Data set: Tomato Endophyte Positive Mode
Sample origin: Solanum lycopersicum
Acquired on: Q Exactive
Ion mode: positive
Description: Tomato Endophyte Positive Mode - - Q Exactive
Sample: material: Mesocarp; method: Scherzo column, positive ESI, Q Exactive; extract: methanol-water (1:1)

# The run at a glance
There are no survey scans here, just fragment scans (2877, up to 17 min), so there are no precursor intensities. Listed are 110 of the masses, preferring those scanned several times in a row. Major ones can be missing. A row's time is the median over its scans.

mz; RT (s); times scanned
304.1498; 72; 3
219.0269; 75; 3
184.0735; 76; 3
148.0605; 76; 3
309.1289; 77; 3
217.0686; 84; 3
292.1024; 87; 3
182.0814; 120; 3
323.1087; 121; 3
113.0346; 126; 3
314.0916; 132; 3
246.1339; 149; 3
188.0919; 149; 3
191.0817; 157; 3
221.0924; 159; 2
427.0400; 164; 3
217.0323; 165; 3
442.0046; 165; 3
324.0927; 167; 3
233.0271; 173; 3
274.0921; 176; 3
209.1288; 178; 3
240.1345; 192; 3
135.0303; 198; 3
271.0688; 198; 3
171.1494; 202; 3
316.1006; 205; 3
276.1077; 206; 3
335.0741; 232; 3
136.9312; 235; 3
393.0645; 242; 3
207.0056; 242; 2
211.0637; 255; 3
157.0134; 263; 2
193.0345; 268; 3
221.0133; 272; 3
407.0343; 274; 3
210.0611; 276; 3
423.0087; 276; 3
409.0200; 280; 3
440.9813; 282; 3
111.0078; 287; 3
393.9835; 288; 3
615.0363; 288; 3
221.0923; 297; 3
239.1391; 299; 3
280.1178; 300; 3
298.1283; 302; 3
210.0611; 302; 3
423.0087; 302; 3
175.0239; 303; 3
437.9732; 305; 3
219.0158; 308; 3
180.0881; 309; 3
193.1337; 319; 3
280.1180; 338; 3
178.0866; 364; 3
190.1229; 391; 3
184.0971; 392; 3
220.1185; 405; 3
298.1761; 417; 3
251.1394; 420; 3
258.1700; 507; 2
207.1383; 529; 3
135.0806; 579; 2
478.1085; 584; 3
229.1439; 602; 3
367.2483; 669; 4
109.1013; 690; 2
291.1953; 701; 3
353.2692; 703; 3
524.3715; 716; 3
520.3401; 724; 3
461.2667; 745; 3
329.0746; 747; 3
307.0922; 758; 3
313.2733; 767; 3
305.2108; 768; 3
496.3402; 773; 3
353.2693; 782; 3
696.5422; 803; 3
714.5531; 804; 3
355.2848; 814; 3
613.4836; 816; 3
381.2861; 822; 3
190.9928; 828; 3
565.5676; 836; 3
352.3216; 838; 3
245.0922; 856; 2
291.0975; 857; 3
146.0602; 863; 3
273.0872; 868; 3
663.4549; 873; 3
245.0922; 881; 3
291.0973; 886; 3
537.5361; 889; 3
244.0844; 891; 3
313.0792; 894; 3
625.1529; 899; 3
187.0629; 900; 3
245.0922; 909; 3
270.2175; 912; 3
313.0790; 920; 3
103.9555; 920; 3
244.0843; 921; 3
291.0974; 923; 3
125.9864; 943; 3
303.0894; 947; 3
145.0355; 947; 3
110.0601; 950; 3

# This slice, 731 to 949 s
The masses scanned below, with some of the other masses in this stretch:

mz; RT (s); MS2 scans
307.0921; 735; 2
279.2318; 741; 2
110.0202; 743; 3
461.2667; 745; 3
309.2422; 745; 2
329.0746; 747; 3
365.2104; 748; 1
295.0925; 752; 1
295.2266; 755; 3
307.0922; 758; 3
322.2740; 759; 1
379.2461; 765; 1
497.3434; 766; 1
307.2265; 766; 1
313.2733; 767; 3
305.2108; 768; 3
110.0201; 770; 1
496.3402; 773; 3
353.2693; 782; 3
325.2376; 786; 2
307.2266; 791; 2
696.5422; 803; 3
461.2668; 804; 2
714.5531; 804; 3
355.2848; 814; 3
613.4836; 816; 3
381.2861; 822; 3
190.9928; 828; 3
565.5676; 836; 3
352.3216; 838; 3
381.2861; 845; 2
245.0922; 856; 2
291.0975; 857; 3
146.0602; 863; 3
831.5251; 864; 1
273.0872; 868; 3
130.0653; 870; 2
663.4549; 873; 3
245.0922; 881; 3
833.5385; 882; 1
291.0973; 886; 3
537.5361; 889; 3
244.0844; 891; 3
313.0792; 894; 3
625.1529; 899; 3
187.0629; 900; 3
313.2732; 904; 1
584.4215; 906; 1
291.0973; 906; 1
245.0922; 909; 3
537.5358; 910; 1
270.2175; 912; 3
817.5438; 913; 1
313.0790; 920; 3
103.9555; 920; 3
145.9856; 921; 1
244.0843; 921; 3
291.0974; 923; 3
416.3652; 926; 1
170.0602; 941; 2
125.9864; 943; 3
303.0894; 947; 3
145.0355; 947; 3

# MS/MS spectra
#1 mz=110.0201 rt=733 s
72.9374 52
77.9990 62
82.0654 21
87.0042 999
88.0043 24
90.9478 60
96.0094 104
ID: Likely inorganic or metal-containing ion. Confidence 0.92.

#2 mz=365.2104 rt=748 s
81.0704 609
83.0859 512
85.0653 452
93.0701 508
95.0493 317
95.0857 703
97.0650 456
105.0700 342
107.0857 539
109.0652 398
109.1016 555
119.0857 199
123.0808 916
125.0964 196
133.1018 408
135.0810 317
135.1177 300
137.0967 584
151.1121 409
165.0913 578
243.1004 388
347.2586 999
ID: By mass alone: 151.1121 C10H15O+, 137.0967 C9H13O+, 135.1177 C10H15+, 135.0810 C9H11O+, 133.1018 C10H13+, 125.0964 C8H13O+, 123.0808 C8H11O+, 119.0857 C9H11+, 109.1016 C8H13+, 109.0652 C7H9O+, 107.0857 C8H11+, 105.0700 C8H9+, 97.0650 C6H9O+, 95.0857 C7H11+, 95.0493 C6H7O+, 93.0701 C7H9+, 85.0653 C5H9O+, 83.0859 C6H11+, 81.0704 C6H9+. No confident formula. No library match.

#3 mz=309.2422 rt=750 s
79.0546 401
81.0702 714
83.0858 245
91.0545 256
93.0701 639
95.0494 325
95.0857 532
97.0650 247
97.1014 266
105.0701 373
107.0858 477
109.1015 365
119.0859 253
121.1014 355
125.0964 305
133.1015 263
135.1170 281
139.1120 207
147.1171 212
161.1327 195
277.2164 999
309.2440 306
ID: Likely the lipid FA 18:3;O methyl ester (C19H32O3, [M+H]+). Confidence 0.73.
Peak assignments:
309.2440 C19H33O3+ (precursor)
277.2164 C18H29O2+
161.1327 C12H17+
147.1171 C11H15+
139.1120 C9H15O+
135.1170 C10H15+
133.1015 C10H13+
125.0964 C8H13O+
121.1014 C9H13+
119.0859 C9H11+
109.1015 C8H13+
107.0858 C8H11+
105.0701 C8H9+
97.1014 C7H13+
97.0650 C6H9O+
95.0857 C7H11+
95.0494 C6H7O+
93.0701 C7H9+
91.0545 C7H7+
83.0858 C6H11+
81.0702 C6H9+
79.0546 C6H7+

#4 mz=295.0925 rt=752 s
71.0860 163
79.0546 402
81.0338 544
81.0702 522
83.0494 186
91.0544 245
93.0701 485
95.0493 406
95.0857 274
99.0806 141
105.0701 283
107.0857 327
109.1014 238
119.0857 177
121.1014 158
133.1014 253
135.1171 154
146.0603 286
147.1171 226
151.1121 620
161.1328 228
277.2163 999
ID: Ion formula probably C13H15N2O6+. This scan alone may not settle the call. Confidence 0.66.
Chance of each structure for C13H14N2O6 [M+H]+:
0.10 Nc1ccccc1C(=O)CC(NC(=O)CC(=O)O)C(=O)O (in silico)
0.06 CC(=O)C(=O)OOC(=O)C(N)CC(=O)c1ccccc1N
0.84 other
Peak assignments:
151.1121 C10H15O+
147.1171 C11H15+
146.0603 C9H8NO+
135.1171 C10H15+
133.1014 C10H13+
121.1014 C9H13+
119.0857 C9H11+
107.0857 C8H11+
105.0701 C8H9+
99.0806 C6H11O+
95.0857 C7H11+
95.0493 C6H7O+
93.0701 C7H9+
91.0544 C7H7+
83.0494 C5H7O+
81.0702 C6H9+
81.0338 C5H5O+
79.0546 C6H7+
71.0860 C5H11+

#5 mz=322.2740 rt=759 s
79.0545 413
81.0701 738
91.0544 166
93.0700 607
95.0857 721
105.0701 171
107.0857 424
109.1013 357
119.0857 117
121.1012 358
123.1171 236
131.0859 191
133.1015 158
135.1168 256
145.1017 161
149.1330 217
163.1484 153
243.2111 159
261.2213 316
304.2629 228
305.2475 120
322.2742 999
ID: A weak lead: NAE 18:3, C20H35NO2, [M+H]+. Confidence 0.58.
Peak assignments:
322.2742 C20H36NO2+ (precursor)
305.2475 C20H33O2+
304.2629 C20H34NO+
261.2213 C18H29O+
243.2111 C18H27+
163.1484 C12H19+
149.1330 C11H17+
145.1017 C11H13+
135.1168 C10H15+
133.1015 C10H13+
131.0859 C10H11+
123.1171 C9H15+
121.1012 C9H13+
119.0857 C9H11+
109.1013 C8H13+
107.0857 C8H11+
105.0701 C8H9+
95.0857 C7H11+
93.0700 C7H9+
91.0544 C7H7+
81.0701 C6H9+
79.0545 C6H7+

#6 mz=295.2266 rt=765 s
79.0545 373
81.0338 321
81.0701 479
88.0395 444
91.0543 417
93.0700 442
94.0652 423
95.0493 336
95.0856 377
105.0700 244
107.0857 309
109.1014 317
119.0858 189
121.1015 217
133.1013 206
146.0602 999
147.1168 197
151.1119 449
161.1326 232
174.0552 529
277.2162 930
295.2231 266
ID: Ion formula probably C18H31O3+. Confidence 0.70.
Peak assignments:
277.2162 C18H29O2+
161.1326 C12H17+
151.1119 C10H15O+
147.1168 C11H15+
133.1013 C10H13+
121.1015 C9H13+
119.0858 C9H11+
109.1014 C8H13+
107.0857 C8H11+
105.0700 C8H9+
95.0856 C7H11+
95.0493 C6H7O+
93.0700 C7H9+
91.0543 C7H7+
81.0701 C6H9+
81.0338 C5H5O+
79.0545 C6H7+

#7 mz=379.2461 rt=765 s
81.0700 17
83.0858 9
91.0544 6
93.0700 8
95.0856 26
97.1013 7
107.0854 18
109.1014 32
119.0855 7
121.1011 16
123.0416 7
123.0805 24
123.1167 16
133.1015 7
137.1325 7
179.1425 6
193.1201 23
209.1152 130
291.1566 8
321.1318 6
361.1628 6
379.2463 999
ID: Ion C20H36NaO5+, likely [M+Na]+ of C20H36O5; structure open. Confidence 0.73.
Peak assignments:
379.2463 C20H36NaO5+ (precursor)
291.1566 C15H24NaO4+
209.1152 C10H18NaO3+
193.1201 C10H18NaO2+
179.1425 C12H19O+
137.1325 C10H17+
133.1015 C10H13+
123.1167 C9H15+
123.0805 C8H11O+
123.0416 C5H8NaO2+
121.1011 C9H13+
119.0855 C9H11+
109.1014 C8H13+
107.0854 C8H11+
97.1013 C7H13+
95.0856 C7H11+
93.0700 C7H9+
91.0544 C7H7+
83.0858 C6H11+
81.0700 C6H9+

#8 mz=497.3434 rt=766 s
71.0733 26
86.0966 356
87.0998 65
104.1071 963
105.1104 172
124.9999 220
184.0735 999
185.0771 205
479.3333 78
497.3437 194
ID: Ion formula C24H51NO7P+; adduct and structure open. Confidence 0.98. Likely class: Glycerophospholipids. What was isolated is the M+1 isotope of that ion.

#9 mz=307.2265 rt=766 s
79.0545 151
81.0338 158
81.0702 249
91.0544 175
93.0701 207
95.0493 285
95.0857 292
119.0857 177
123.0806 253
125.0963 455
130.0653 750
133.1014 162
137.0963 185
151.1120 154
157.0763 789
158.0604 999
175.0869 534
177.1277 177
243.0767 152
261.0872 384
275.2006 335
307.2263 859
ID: Ion formula C19H31O3+; adduct and structure open. Confidence 0.96.
Peak assignments:
307.2263 C19H31O3+ (precursor)
275.2006 C18H27O2+
177.1277 C12H17O+
151.1120 C10H15O+
137.0963 C9H13O+
133.1014 C10H13+
125.0963 C8H13O+
123.0806 C8H11O+
119.0857 C9H11+
95.0857 C7H11+
95.0493 C6H7O+
93.0701 C7H9+
91.0544 C7H7+
81.0702 C6H9+
81.0338 C5H5O+
79.0545 C6H7+

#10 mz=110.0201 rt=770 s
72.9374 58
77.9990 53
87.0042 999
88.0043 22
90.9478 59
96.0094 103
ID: Likely inorganic or metal-containing ion. Confidence 0.92.

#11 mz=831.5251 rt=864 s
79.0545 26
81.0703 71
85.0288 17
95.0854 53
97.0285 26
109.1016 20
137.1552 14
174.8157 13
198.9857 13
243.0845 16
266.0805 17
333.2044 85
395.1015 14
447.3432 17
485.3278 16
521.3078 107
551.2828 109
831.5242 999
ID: By mass alone: 109.1016 C8H13+, 97.0285 C5H5O2+, 95.0854 C7H11+, 85.0288 C4H5O2+, 81.0703 C6H9+, 79.0545 C6H7+. No confident formula. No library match.

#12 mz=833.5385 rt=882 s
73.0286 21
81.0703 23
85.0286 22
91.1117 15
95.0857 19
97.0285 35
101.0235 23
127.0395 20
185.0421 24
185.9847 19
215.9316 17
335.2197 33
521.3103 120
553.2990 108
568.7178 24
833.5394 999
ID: By mass alone: 127.0395 C6H7O3+, 101.0235 C4H5O3+, 97.0285 C5H5O2+, 95.0857 C7H11+, 85.0286 C4H5O2+, 81.0703 C6H9+, 73.0286 C3H5O2+. No confident formula. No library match.

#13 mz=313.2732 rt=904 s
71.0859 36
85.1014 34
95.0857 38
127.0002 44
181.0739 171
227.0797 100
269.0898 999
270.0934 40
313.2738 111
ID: Ion formula probably C19H37O3+. This scan alone may not settle the call. Much of the strong signal is not assigned to this ion.

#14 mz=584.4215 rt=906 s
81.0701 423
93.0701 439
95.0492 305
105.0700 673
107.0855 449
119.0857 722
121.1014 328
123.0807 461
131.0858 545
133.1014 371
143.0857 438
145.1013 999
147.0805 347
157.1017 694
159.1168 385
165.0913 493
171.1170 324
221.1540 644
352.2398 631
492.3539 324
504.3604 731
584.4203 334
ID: By mass alone: 171.1170 C13H15+, 159.1168 C12H15+, 157.1017 C12H13+, 145.1013 C11H13+, 143.0857 C11H11+, 133.1014 C10H13+, 131.0858 C10H11+, 123.0807 C8H11O+, 121.1014 C9H13+, 119.0857 C9H11+, 107.0855 C8H11+, 105.0700 C8H9+, 95.0492 C6H7O+, 93.0701 C7H9+, 81.0701 C6H9+. Ranked ion formulas (unconfirmed): C38H54N3O2+ 0.22. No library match.

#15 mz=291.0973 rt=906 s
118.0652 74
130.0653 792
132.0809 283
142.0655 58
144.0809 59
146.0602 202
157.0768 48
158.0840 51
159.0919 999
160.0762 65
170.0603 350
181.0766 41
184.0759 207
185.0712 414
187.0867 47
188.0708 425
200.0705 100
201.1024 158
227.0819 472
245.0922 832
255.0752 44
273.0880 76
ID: [M+H]+ of C14H14N2O5; best candidate, uncertain: Malonyltryptophan, O=C(O)CC(=O)NC(Cc1c[nH]c2ccccc12)C(=O)O. Confidence 0.52. Likely class: Carboxylic acids and derivatives.
Chance of each structure for C14H14N2O5 [M+H]+:
0.52 Malonyltryptophan, O=C(O)CC(=O)NC(Cc1c[nH]c2ccccc12)C(=O)O
0.48 other
Peak assignments:
273.0880 C14H13N2O4+
245.0922 C13H13N2O3+
227.0819 C13H11N2O2+
201.1024 C12H13N2O+
200.0705 C12H10NO2+
188.0708 C11H10NO2+
187.0867 C11H11N2O+
185.0712 C11H9N2O+
184.0759 C12H10NO+
181.0766 C12H9N2+
170.0603 C11H8NO+
160.0762 C10H10NO+
159.0919 C10H11N2+
157.0768 C10H9N2+
146.0602 C9H8NO+
144.0809 C10H10N+
142.0655 C10H8N+
132.0809 C9H10N+
130.0653 C9H8N+
118.0652 C8H8N+

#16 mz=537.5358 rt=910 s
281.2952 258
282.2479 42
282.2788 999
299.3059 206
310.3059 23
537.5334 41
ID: [M+H]+ of C34H68N2O2; probably N-[2-(hexadecanoylamino)ethyl]hexadecanamide, CCCCCCCCCCCCCCCC(=O)NCCNC(=O)CCCCCCCCCCCCCCC or a near isomer. Confidence 0.73. Likely class: Fatty Acyls.
Peak assignments:
537.5334 C34H69N2O2+ (precursor)
299.3059 C18H39N2O+
282.2788 C18H36NO+
281.2952 C18H37N2+

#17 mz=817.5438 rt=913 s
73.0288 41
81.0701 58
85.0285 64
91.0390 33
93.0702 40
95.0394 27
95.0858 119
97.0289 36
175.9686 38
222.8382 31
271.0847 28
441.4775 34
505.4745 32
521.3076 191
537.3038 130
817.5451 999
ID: By mass alone: 97.0289 C5H5O2+, 95.0858 C7H11+, 93.0702 C7H9+, 91.0390 C3H7O3+, 85.0285 C4H5O2+, 81.0701 C6H9+, 73.0288 C3H5O2+. No confident formula. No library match.

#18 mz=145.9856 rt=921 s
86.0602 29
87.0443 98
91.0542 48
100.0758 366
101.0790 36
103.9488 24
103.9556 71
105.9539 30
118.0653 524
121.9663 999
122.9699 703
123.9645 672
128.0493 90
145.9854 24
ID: Likely inorganic or metal-containing ion. Confidence 0.80.

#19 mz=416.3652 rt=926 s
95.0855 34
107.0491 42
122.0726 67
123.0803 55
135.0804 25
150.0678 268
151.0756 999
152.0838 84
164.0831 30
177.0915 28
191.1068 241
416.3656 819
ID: Ranked ion formulas (unconfirmed): C24H51NO2P+ 0.18. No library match.

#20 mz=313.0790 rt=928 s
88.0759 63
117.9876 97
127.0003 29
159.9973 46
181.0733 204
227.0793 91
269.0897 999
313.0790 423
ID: [M+Na]+ of C14H14N2O5; probably Malonyltryptophan, O=C(O)CC(=O)NC(Cc1c[nH]c2ccccc12)C(=O)O or a near isomer. Confidence 0.78.
Chance of each structure for C14H14N2O5 [M+Na]+:
0.46 Malonyltryptophan, O=C(O)CC(=O)NC(Cc1c[nH]c2ccccc12)C(=O)O
0.54 other
Peak assignments:
313.0790 C14H14N2NaO5+ (precursor)
269.0897 C13H14N2NaO3+
227.0793 C11H12N2NaO2+
181.0733 C10H10N2Na+
88.0759 C4H10NO+

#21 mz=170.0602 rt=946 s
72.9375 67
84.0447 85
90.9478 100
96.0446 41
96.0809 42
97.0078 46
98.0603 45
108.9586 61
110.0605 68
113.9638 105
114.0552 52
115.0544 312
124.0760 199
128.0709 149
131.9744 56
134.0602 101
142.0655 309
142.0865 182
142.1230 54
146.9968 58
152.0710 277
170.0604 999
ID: Ion formula C11H8NO+; adduct and structure open.

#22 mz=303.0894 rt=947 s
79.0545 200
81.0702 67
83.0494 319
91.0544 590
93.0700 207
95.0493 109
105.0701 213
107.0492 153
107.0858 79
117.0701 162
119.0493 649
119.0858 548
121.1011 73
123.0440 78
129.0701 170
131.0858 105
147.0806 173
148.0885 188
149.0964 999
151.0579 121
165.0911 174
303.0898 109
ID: Ranked ion formulas (unconfirmed): C13H19O6S+ 0.79; C16H16ClN2O2+ 0.19. Top candidate: [M+H]+ of C13H18O6S. If C13H19O6S+: assigned ions: 165.0911 C10H13O2+, 151.0579 C9H11S+, 149.0964 C10H13O+, 147.0806 C10H11O+, 131.0858 C10H11+, 129.0701 C10H9+, 123.0440 C7H7O2+, 121.1011 C9H13+, 119.0858 C9H11+, 119.0493 C8H7O+, 117.0701 C9H9+, 107.0858 C8H11+, 107.0492 C7H7O+, 105.0701 C8H9+, 95.0493 C6H7O+, 93.0700 C7H9+, 91.0544 C7H7+, 83.0494 C5H7O+, 81.0702 C6H9+, 79.0545 C6H7+. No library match.

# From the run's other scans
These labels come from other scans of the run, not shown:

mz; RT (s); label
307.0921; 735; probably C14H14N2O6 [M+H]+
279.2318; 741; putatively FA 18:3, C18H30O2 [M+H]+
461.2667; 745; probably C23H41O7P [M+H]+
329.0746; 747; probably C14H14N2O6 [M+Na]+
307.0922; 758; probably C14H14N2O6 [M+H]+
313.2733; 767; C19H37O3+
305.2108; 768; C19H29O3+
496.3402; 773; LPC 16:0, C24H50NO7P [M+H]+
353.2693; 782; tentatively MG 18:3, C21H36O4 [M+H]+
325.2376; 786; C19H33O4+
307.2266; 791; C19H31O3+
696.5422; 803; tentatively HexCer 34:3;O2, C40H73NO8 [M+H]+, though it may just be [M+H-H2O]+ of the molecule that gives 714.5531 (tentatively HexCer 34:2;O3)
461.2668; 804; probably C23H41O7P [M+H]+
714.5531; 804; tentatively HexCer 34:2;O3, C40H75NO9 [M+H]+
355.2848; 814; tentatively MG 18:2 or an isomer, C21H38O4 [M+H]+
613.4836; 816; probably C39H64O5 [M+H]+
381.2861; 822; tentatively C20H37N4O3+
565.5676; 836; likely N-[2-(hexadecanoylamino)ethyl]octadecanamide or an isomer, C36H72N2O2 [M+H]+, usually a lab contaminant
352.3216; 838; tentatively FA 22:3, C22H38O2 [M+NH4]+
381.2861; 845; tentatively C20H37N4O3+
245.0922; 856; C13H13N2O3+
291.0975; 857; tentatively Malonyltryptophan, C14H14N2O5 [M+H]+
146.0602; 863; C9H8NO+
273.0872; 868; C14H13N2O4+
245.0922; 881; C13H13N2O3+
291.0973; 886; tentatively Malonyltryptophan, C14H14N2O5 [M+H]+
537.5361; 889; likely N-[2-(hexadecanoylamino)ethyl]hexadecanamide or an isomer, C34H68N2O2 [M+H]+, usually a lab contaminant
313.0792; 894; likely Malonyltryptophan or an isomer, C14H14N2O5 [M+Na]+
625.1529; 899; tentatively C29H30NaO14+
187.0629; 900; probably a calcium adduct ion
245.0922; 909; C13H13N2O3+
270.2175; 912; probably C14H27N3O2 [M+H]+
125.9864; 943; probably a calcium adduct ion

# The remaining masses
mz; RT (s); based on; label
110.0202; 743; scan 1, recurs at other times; probably an inorganic or metal-containing ion (perhaps background, or a peak's tail)
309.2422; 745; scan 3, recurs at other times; likely FA 18:3;O methyl ester, C19H32O3 [M+H]+ (perhaps background, or a peak's tail)
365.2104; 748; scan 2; unknown
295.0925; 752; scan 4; tentatively C13H15N2O6+
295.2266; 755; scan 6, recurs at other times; tentatively C18H31O3+ (perhaps background, or a peak's tail)
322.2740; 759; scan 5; tentatively NAE 18:3, C20H35NO2 [M+H]+
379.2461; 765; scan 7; probably C20H36O5 [M+Na]+
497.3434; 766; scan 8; perhaps an isotope peak of C24H51NO7P+
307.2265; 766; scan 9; C19H31O3+
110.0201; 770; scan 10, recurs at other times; probably an inorganic or metal-containing ion (perhaps background, or a peak's tail)
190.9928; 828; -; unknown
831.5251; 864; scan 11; unknown
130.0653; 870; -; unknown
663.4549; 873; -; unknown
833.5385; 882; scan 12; unknown
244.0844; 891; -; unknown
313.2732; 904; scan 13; tentatively C19H37O3+ (the spectrum may be mixed)
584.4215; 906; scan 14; unknown
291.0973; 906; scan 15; tentatively Malonyltryptophan, C14H14N2O5 [M+H]+
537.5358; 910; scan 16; likely N-[2-(hexadecanoylamino)ethyl]hexadecanamide or an isomer, C34H68N2O2 [M+H]+, usually a lab contaminant
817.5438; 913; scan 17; unknown
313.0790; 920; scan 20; likely Malonyltryptophan or an isomer, C14H14N2O5 [M+Na]+
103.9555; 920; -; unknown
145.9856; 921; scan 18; probably an inorganic or metal-containing ion
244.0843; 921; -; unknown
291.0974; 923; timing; probably [M+H]+ of the molecule that gives 313.0790 (likely Malonyltryptophan or an isomer)
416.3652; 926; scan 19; unknown
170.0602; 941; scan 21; probably C11H8NO+
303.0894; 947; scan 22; unknown
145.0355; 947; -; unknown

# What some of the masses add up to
- At 920 s, 2 masses probably come from one molecule, likely Malonyltryptophan or an isomer (C14H14N2O5): 313.0790 [M+Na]+ and 291.0974 [M+H]+.